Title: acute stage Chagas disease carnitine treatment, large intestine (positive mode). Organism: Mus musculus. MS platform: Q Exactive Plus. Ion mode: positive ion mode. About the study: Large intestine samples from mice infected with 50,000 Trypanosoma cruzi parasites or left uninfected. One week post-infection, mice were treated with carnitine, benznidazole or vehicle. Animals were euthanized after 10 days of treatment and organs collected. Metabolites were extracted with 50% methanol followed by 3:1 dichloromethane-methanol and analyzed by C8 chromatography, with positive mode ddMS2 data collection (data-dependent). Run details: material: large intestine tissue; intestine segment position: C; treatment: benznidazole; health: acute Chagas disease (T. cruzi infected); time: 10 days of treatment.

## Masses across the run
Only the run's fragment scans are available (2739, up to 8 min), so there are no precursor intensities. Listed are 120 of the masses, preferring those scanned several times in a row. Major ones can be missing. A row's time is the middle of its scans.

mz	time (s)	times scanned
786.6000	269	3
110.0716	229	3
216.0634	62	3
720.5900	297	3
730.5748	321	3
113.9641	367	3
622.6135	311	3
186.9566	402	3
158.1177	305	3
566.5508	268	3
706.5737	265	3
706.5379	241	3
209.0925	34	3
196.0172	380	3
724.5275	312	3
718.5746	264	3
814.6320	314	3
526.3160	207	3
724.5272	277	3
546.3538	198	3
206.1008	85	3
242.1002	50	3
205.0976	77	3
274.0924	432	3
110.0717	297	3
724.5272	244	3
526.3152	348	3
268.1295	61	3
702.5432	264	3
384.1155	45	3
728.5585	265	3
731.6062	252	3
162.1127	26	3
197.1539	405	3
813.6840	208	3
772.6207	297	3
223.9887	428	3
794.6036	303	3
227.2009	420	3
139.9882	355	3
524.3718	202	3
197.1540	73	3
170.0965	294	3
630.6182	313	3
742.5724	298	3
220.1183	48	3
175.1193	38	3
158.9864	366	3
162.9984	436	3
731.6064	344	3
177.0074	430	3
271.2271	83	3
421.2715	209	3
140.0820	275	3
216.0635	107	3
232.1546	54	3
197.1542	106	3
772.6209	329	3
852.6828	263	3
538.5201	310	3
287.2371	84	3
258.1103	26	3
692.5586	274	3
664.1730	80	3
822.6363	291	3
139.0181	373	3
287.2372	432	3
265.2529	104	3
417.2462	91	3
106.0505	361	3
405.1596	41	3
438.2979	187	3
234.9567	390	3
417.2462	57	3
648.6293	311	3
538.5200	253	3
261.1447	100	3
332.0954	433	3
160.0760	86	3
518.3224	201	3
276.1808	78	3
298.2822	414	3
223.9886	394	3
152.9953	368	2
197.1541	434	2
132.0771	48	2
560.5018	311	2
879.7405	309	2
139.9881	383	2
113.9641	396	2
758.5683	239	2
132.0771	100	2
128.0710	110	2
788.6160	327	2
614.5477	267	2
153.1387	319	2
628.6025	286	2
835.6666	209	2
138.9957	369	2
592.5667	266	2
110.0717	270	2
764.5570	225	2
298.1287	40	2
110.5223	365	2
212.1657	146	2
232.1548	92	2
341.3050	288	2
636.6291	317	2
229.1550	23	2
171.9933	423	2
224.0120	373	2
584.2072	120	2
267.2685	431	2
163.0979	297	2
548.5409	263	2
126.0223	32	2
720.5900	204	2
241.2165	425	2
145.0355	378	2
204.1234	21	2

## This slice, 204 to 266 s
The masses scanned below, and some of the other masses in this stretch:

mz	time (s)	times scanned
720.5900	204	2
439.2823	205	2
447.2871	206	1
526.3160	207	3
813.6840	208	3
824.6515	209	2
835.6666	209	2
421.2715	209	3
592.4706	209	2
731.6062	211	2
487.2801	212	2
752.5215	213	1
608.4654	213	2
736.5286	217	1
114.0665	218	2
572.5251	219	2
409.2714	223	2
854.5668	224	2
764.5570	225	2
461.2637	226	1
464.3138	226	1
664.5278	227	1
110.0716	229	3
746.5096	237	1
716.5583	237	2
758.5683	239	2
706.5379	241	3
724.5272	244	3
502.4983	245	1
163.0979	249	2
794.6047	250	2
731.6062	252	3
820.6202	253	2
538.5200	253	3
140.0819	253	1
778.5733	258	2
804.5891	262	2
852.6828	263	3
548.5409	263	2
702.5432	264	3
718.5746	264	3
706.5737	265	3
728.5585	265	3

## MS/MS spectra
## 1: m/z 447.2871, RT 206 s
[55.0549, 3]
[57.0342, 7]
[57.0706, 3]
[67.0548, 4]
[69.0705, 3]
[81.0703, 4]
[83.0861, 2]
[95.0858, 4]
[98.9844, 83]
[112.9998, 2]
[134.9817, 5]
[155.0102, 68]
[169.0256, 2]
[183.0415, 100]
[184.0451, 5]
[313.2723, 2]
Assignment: Composition C23H44O6P+; not identified further. This ion alone may not settle the call.
Peak assignments:
  57.0342 C3H5O+
  81.0703 C6H9+
  95.0858 C7H11+
  98.9844 H4O4P+
  155.0102 C3H8O5P+
  183.0415 C5H12O5P+

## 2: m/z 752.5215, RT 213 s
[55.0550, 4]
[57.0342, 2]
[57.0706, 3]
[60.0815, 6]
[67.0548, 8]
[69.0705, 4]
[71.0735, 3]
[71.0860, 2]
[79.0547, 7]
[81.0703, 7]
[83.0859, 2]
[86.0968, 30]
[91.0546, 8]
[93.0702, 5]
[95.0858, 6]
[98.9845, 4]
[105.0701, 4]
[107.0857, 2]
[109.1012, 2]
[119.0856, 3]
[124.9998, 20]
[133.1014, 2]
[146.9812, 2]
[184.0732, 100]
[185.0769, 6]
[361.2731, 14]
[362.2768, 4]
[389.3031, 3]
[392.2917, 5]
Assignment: Best ion formula, uncertain: C42H75NO8P+.
Peak assignments:
  60.0815 C3H10N+
  67.0548 C5H7+
  69.0705 C5H9+
  79.0547 C6H7+
  81.0703 C6H9+
  86.0968 C5H12N+
  91.0546 C7H7+
  93.0702 C7H9+
  95.0858 C7H11+
  105.0701 C8H9+
  124.9998 C2H6O4P+
  184.0732 C5H15NO4P+
  361.2731 C23H37O3+
  392.2917 C20H43NO4P+

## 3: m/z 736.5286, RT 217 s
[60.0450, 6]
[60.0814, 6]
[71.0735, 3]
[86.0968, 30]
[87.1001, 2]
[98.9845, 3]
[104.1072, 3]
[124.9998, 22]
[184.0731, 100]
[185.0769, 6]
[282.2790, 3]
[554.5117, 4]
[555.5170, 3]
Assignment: [M+H]+ of PC O-34:6, C42H74NO7P (rule-based lipid annotation).
Peak assignments:
  60.0450 C2H6NO+
  60.0814 C3H10N+
  86.0968 C5H12N+
  124.9998 C2H6O4P+
  184.0731 C5H15NO4P+

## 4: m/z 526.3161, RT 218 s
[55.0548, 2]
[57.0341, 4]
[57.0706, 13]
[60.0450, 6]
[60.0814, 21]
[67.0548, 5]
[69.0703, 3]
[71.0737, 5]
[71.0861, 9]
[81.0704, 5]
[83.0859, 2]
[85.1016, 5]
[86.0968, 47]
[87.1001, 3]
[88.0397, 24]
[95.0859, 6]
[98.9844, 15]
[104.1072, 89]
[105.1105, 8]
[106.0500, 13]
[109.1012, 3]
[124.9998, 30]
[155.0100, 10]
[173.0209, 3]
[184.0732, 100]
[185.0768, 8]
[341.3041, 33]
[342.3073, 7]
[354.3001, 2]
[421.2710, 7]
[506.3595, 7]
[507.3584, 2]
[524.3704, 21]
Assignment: A weak lead: LPS 18:0, C24H48NO9P, [M+H]+.
Peak assignments:
  57.0706 C4H9+
  60.0450 C2H6NO+
  60.0814 C3H10N+
  67.0548 C5H7+
  71.0861 C5H11+
  81.0704 C6H9+
  85.1016 C6H13+
  86.0968 C5H12N+
  88.0397 C3H6NO2+
  95.0859 C7H11+
  98.9844 H4O4P+
  104.1072 C5H14NO+
  106.0500 C3H8NO3+
  124.9998 C2H6O4P+
  155.0100 C3H8O5P+
  184.0732 C5H15NO4P+
  421.2710 C21H42O6P+

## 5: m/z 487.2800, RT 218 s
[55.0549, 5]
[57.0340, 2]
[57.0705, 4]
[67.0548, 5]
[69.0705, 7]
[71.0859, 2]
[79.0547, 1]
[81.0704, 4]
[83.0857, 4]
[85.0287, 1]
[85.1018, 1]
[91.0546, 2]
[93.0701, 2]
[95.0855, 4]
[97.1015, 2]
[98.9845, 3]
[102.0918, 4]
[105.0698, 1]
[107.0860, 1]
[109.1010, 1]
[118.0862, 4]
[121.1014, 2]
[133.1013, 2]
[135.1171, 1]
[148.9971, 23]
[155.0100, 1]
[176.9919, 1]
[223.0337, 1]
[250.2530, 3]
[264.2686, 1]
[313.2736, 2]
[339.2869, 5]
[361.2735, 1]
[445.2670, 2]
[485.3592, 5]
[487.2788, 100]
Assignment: [M+Na]+ of C23H45O7P; a weak lead is CCCCCCCCC=CCCCCCCCC(=O)OCC(O)COP(=O)(O)OCC or something close to it.
Peak assignments:
  55.0549 C4H7+
  57.0340 C3H5O+
  57.0705 C4H9+
  67.0548 C5H7+
  69.0705 C5H9+
  71.0859 C5H11+
  79.0547 C6H7+
  81.0704 C6H9+
  83.0857 C6H11+
  85.0287 C4H5O2+
  85.1018 C6H13+
  91.0546 C7H7+
  93.0701 C7H9+
  95.0855 C7H11+
  97.1015 C7H13+
  105.0698 C8H9+
  107.0860 C8H11+
  109.1010 C8H13+
  121.1014 C9H13+
  133.1013 C10H13+
  135.1171 C10H15+
  148.9971 C2H7NaO4P+
  176.9919 C3H7NaO5P+
  223.0337 C5H13NaO6P+
  313.2736 C19H37O3+
  339.2869 C19H40NaO3+
  361.2735 C21H38NaO3+
  487.2788 C23H45NaO7P+ precursor
Structure candidates for C23H45O7P [M+Na]+, most likely first:
  CCCCCCCCC=CCCCCCCCC(=O)OCC(O)COP(=O)(O)OCC (0.36)
  CCCCCCCCC=CCCCCCCCC(=O)OCC(O)COP(=O)(OC)OC (0.21)
  CCCCCCCCC=CCCCCCCCC(=O)OC(CO)COP(=O)(O)OCC (in silico) (0.03)
  none of these (0.40)

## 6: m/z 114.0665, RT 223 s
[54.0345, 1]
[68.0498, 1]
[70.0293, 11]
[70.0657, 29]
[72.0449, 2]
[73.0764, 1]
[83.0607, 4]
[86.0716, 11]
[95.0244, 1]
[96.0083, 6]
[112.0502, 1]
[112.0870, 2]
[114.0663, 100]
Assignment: Ion C4H8N3O+, likely [M+H]+ of C4H7N3O; structure open.

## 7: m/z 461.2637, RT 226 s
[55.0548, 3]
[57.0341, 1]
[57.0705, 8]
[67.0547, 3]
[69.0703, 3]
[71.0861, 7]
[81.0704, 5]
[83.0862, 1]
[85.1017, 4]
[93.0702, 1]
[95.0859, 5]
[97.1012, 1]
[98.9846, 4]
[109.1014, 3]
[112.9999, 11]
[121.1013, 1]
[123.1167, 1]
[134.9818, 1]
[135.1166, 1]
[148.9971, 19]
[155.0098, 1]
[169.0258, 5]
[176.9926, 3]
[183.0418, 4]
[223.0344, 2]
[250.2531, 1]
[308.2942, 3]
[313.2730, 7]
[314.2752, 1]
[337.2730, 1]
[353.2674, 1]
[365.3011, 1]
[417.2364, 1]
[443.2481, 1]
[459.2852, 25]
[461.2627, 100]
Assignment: Ion C21H43NaO7P+, likely [M+Na]+ of C21H43O7P; structure open.
Peak assignments:
  55.0548 C4H7+
  57.0341 C3H5O+
  57.0705 C4H9+
  67.0547 C5H7+
  69.0703 C5H9+
  71.0861 C5H11+
  81.0704 C6H9+
  83.0862 C6H11+
  85.1017 C6H13+
  93.0702 C7H9+
  95.0859 C7H11+
  97.1012 C7H13+
  109.1014 C8H13+
  148.9971 C2H7NaO4P+
  176.9926 C3H7NaO5P+
  223.0344 C5H13NaO6P+
  313.2730 C19H37O3+
  353.2674 C19H38NaO4+
  461.2627 C21H43NaO7P+ precursor
Structure candidates for C21H43O7P [M+Na]+, most likely first:
  CCCCCCCCCCCCCCCC(=O)OCC(O)COP(=O)(O)OCC (0.47)
  CCCCCCCCCCCCCCCC(=O)OCC(O)COP(=O)(OC)OC (0.22)
  none of these (0.31)

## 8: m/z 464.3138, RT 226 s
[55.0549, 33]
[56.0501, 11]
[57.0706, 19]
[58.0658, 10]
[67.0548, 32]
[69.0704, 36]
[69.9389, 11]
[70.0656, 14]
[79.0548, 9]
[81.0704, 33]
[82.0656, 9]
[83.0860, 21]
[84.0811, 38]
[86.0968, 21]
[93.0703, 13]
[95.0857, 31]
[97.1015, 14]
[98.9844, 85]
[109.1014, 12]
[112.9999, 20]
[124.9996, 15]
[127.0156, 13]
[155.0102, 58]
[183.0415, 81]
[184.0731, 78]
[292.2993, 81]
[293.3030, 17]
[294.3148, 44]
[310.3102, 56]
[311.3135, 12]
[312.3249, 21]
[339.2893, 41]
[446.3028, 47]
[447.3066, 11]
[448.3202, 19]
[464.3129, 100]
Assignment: A weak lead: LPE O-18:2, C23H46NO6P, [M+H]+.
Peak assignments:
  55.0549 C4H7+
  56.0501 C3H6N+
  57.0706 C4H9+
  58.0658 C3H8N+
  67.0548 C5H7+
  69.0704 C5H9+
  70.0656 C4H8N+
  79.0548 C6H7+
  81.0704 C6H9+
  82.0656 C5H8N+
  83.0860 C6H11+
  84.0811 C5H10N+
  86.0968 C5H12N+
  93.0703 C7H9+
  95.0857 C7H11+
  97.1015 C7H13+
  98.9844 H4O4P+
  109.1014 C8H13+
  112.9999 CH6O4P+
  124.9996 C2H6O4P+
  127.0156 C2H8O4P+
  155.0102 C3H8O5P+
  183.0415 C5H12O5P+
  184.0731 C5H15NO4P+
  292.2993 C20H38N+
  310.3102 C20H40NO+
  339.2893 C21H39O3+
  446.3028 C23H45NO5P+ (loss of H2O)
  464.3129 C23H47NO6P+ precursor

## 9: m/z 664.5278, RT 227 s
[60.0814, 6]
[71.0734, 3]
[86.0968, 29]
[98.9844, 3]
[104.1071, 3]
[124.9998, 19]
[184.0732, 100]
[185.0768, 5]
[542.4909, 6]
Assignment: Level 3: PC O-28:0 | C36H74NO7P | [M+H]+. Sum composition; the individual chains are not resolved.
Peak assignments:
  60.0814 C3H10N+
  86.0968 C5H12N+
  124.9998 C2H6O4P+
  184.0732 C5H15NO4P+

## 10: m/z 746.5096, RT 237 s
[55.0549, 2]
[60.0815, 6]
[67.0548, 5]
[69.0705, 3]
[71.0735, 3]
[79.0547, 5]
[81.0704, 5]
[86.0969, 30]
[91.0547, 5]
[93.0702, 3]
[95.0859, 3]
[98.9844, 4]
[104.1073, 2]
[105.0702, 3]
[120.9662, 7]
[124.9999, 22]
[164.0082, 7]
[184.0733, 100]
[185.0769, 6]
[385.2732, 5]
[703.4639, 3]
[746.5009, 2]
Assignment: Level 4: C43H73NO7P+.
Peak assignments:
  60.0815 C3H10N+
  67.0548 C5H7+
  79.0547 C6H7+
  81.0704 C6H9+
  86.0969 C5H12N+
  91.0547 C7H7+
  98.9844 H4O4P+
  124.9999 C2H6O4P+
  184.0733 C5H15NO4P+

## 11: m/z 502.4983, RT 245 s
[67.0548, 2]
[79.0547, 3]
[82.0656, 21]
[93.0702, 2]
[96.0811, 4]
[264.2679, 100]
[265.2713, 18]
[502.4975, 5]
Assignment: Composition C34H64NO+; not identified further.
Peak assignments:
  82.0656 C5H8N+
  96.0811 C6H10N+
  264.2679 C18H34N+
  502.4975 C34H64NO+ precursor

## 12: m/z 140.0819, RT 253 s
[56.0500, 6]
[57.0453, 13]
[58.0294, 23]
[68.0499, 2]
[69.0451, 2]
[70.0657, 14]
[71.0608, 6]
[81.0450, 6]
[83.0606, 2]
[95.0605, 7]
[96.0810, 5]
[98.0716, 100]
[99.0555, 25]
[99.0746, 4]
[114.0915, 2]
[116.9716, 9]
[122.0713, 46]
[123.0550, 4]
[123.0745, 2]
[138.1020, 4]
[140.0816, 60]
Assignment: Ion C6H10N3O+, likely [M+H]+ of C6H9N3O; structure open.
Peak assignments:
  56.0500 C3H6N+ (loss of C3H4N2O)
  57.0453 C2H5N2+ (loss of C4H5NO)
  58.0294 C2H4NO+ (loss of C4H6N2)
  70.0657 C4H8N+ (loss of C2H2N2O)
  71.0608 C3H7N2+ (loss of C3H3NO)
  81.0450 C4H5N2+ (loss of C2H5NO)
  95.0605 C5H7N2+ (loss of CH3NO)
  98.0716 C4H8N3+ (loss of C2H2O)
  99.0555 C4H7N2O+ (loss of C2H3N)
  122.0713 C6H8N3+ (loss of H2O)
  123.0550 C6H7N2O+ (loss of NH3)
  140.0816 C6H10N3O+ precursor

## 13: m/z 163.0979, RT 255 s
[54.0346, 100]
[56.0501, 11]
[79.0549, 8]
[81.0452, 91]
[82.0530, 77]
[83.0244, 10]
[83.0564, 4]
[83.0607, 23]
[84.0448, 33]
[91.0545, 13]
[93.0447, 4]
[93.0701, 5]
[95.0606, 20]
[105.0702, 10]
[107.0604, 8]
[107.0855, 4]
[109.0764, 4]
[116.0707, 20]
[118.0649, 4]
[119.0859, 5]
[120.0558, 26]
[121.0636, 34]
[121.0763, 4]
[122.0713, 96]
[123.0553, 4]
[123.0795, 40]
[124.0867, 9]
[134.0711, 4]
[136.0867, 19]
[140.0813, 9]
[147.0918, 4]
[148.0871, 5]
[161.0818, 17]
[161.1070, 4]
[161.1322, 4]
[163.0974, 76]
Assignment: Composition C8H11N4+; not identified further.
Peak assignments:
  54.0346 C3H4N+
  56.0501 C3H6N+
  79.0549 C6H7+ (loss of C2H4N4)
  81.0452 C4H5N2+ (loss of C4H6N2)
  83.0607 C4H7N2+ (loss of C4H4N2)
  95.0606 C5H7N2+ (loss of C3H4N2)
  107.0604 C6H7N2+ (loss of C2H4N2)
  120.0558 C6H6N3+ (loss of C2H5N)
  121.0636 C6H7N3+•
  121.0763 C7H9N2+ (loss of CH2N2)
  122.0713 C6H8N3+ (loss of C2H3N)
  123.0795 C6H9N3+•
  124.0867 C6H10N3+ (loss of C2HN)
  136.0867 C7H10N3+ (loss of HCN)
  163.0974 C8H11N4+ precursor

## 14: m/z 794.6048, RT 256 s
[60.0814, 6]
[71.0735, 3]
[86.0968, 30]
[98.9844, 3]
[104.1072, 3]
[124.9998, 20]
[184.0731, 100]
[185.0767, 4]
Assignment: Lipid: PC O-38:5 (C46H84NO7P, [M+H]+). Only the total of carbons and double bonds is known.
Peak assignments:
  60.0814 C3H10N+
  86.0968 C5H12N+
  124.9998 C2H6O4P+
  184.0731 C5H15NO4P+

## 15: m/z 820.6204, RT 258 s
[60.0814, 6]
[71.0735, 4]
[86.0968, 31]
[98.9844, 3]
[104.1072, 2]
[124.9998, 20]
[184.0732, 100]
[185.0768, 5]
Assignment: Lipid: PC O-40:6 (C48H86NO7P, [M+H]+). Only the total of carbons and double bonds is known.
Peak assignments:
  60.0814 C3H10N+
  86.0968 C5H12N+
  124.9998 C2H6O4P+
  184.0732 C5H15NO4P+

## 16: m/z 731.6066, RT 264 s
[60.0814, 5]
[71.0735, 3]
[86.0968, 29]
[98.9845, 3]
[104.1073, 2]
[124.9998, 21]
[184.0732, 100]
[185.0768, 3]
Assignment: Level 3: SM 36:1;O2 | C41H83N2O6P | [M+H]+. Sum composition; the individual chains are not resolved.
Peak assignments:
  60.0814 C3H10N+
  86.0968 C5H12N+
  124.9998 C2H6O4P+
  184.0732 C5H15NO4P+

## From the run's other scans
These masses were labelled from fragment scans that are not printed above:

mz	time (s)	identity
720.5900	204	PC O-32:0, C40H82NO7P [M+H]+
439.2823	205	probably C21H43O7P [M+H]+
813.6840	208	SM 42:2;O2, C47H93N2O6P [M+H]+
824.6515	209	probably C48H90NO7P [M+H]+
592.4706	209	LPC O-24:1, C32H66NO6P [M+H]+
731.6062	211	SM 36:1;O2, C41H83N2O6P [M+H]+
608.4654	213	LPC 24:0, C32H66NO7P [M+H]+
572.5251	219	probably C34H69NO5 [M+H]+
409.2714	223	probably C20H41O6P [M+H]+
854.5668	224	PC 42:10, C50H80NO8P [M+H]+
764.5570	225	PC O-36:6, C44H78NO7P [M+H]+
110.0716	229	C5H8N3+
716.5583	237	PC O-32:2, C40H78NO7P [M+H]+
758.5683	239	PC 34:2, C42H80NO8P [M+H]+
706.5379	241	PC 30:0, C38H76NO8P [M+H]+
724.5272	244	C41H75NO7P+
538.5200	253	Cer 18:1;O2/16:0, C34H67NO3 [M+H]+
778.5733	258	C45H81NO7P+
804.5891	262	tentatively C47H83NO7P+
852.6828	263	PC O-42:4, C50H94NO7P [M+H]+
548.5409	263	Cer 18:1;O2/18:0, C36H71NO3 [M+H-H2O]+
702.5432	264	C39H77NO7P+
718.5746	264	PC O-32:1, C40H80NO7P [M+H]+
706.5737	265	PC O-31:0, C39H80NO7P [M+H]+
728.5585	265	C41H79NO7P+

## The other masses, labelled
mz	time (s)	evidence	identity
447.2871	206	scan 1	probably C23H44O6P+
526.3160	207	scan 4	tentatively LPS 18:0, C24H48NO9P [M+H]+
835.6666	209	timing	probably [M+Na]+ of the molecule that gives 813.6840 (SM 42:2;O2)
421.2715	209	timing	probably [M+H-H2O]+ of the molecule that gives 439.2823 (C21H43O7P)
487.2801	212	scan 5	tentatively CCCCCCCCC=CCCCCCCCC(=O)OCC(O)COP(=O)(O)OCC or an isomer, C23H45O7P [M+Na]+
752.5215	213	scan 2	tentatively C42H75NO8P+
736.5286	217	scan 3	PC O-34:6, C42H74NO7P [M+H]+
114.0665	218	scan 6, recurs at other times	probably C4H7N3O [M+H]+ (perhaps background, or a peak's tail)
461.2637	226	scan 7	probably C21H43O7P [M+Na]+
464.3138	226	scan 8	tentatively LPE O-18:2, C23H46NO6P [M+H]+
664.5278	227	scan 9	PC O-28:0, C36H74NO7P [M+H]+
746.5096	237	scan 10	C43H73NO7P+
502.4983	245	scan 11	C34H64NO+
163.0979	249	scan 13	C8H11N4+
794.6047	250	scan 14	PC O-38:5, C46H84NO7P [M+H]+
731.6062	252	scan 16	SM 36:1;O2, C41H83N2O6P [M+H]+
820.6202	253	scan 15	PC O-40:6, C48H86NO7P [M+H]+
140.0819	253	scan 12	probably C6H9N3O [M+H]+

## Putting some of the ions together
- At 205 s, 2 masses probably come from one molecule, C21H43O7P: 439.2823 [M+H]+ and 421.2715 [M+H-H2O]+.
- At 208 s, 2 masses probably come from one molecule, SM 42:2;O2 (C47H93N2O6P): 813.6840 [M+H]+ and 835.6666 [M+Na]+.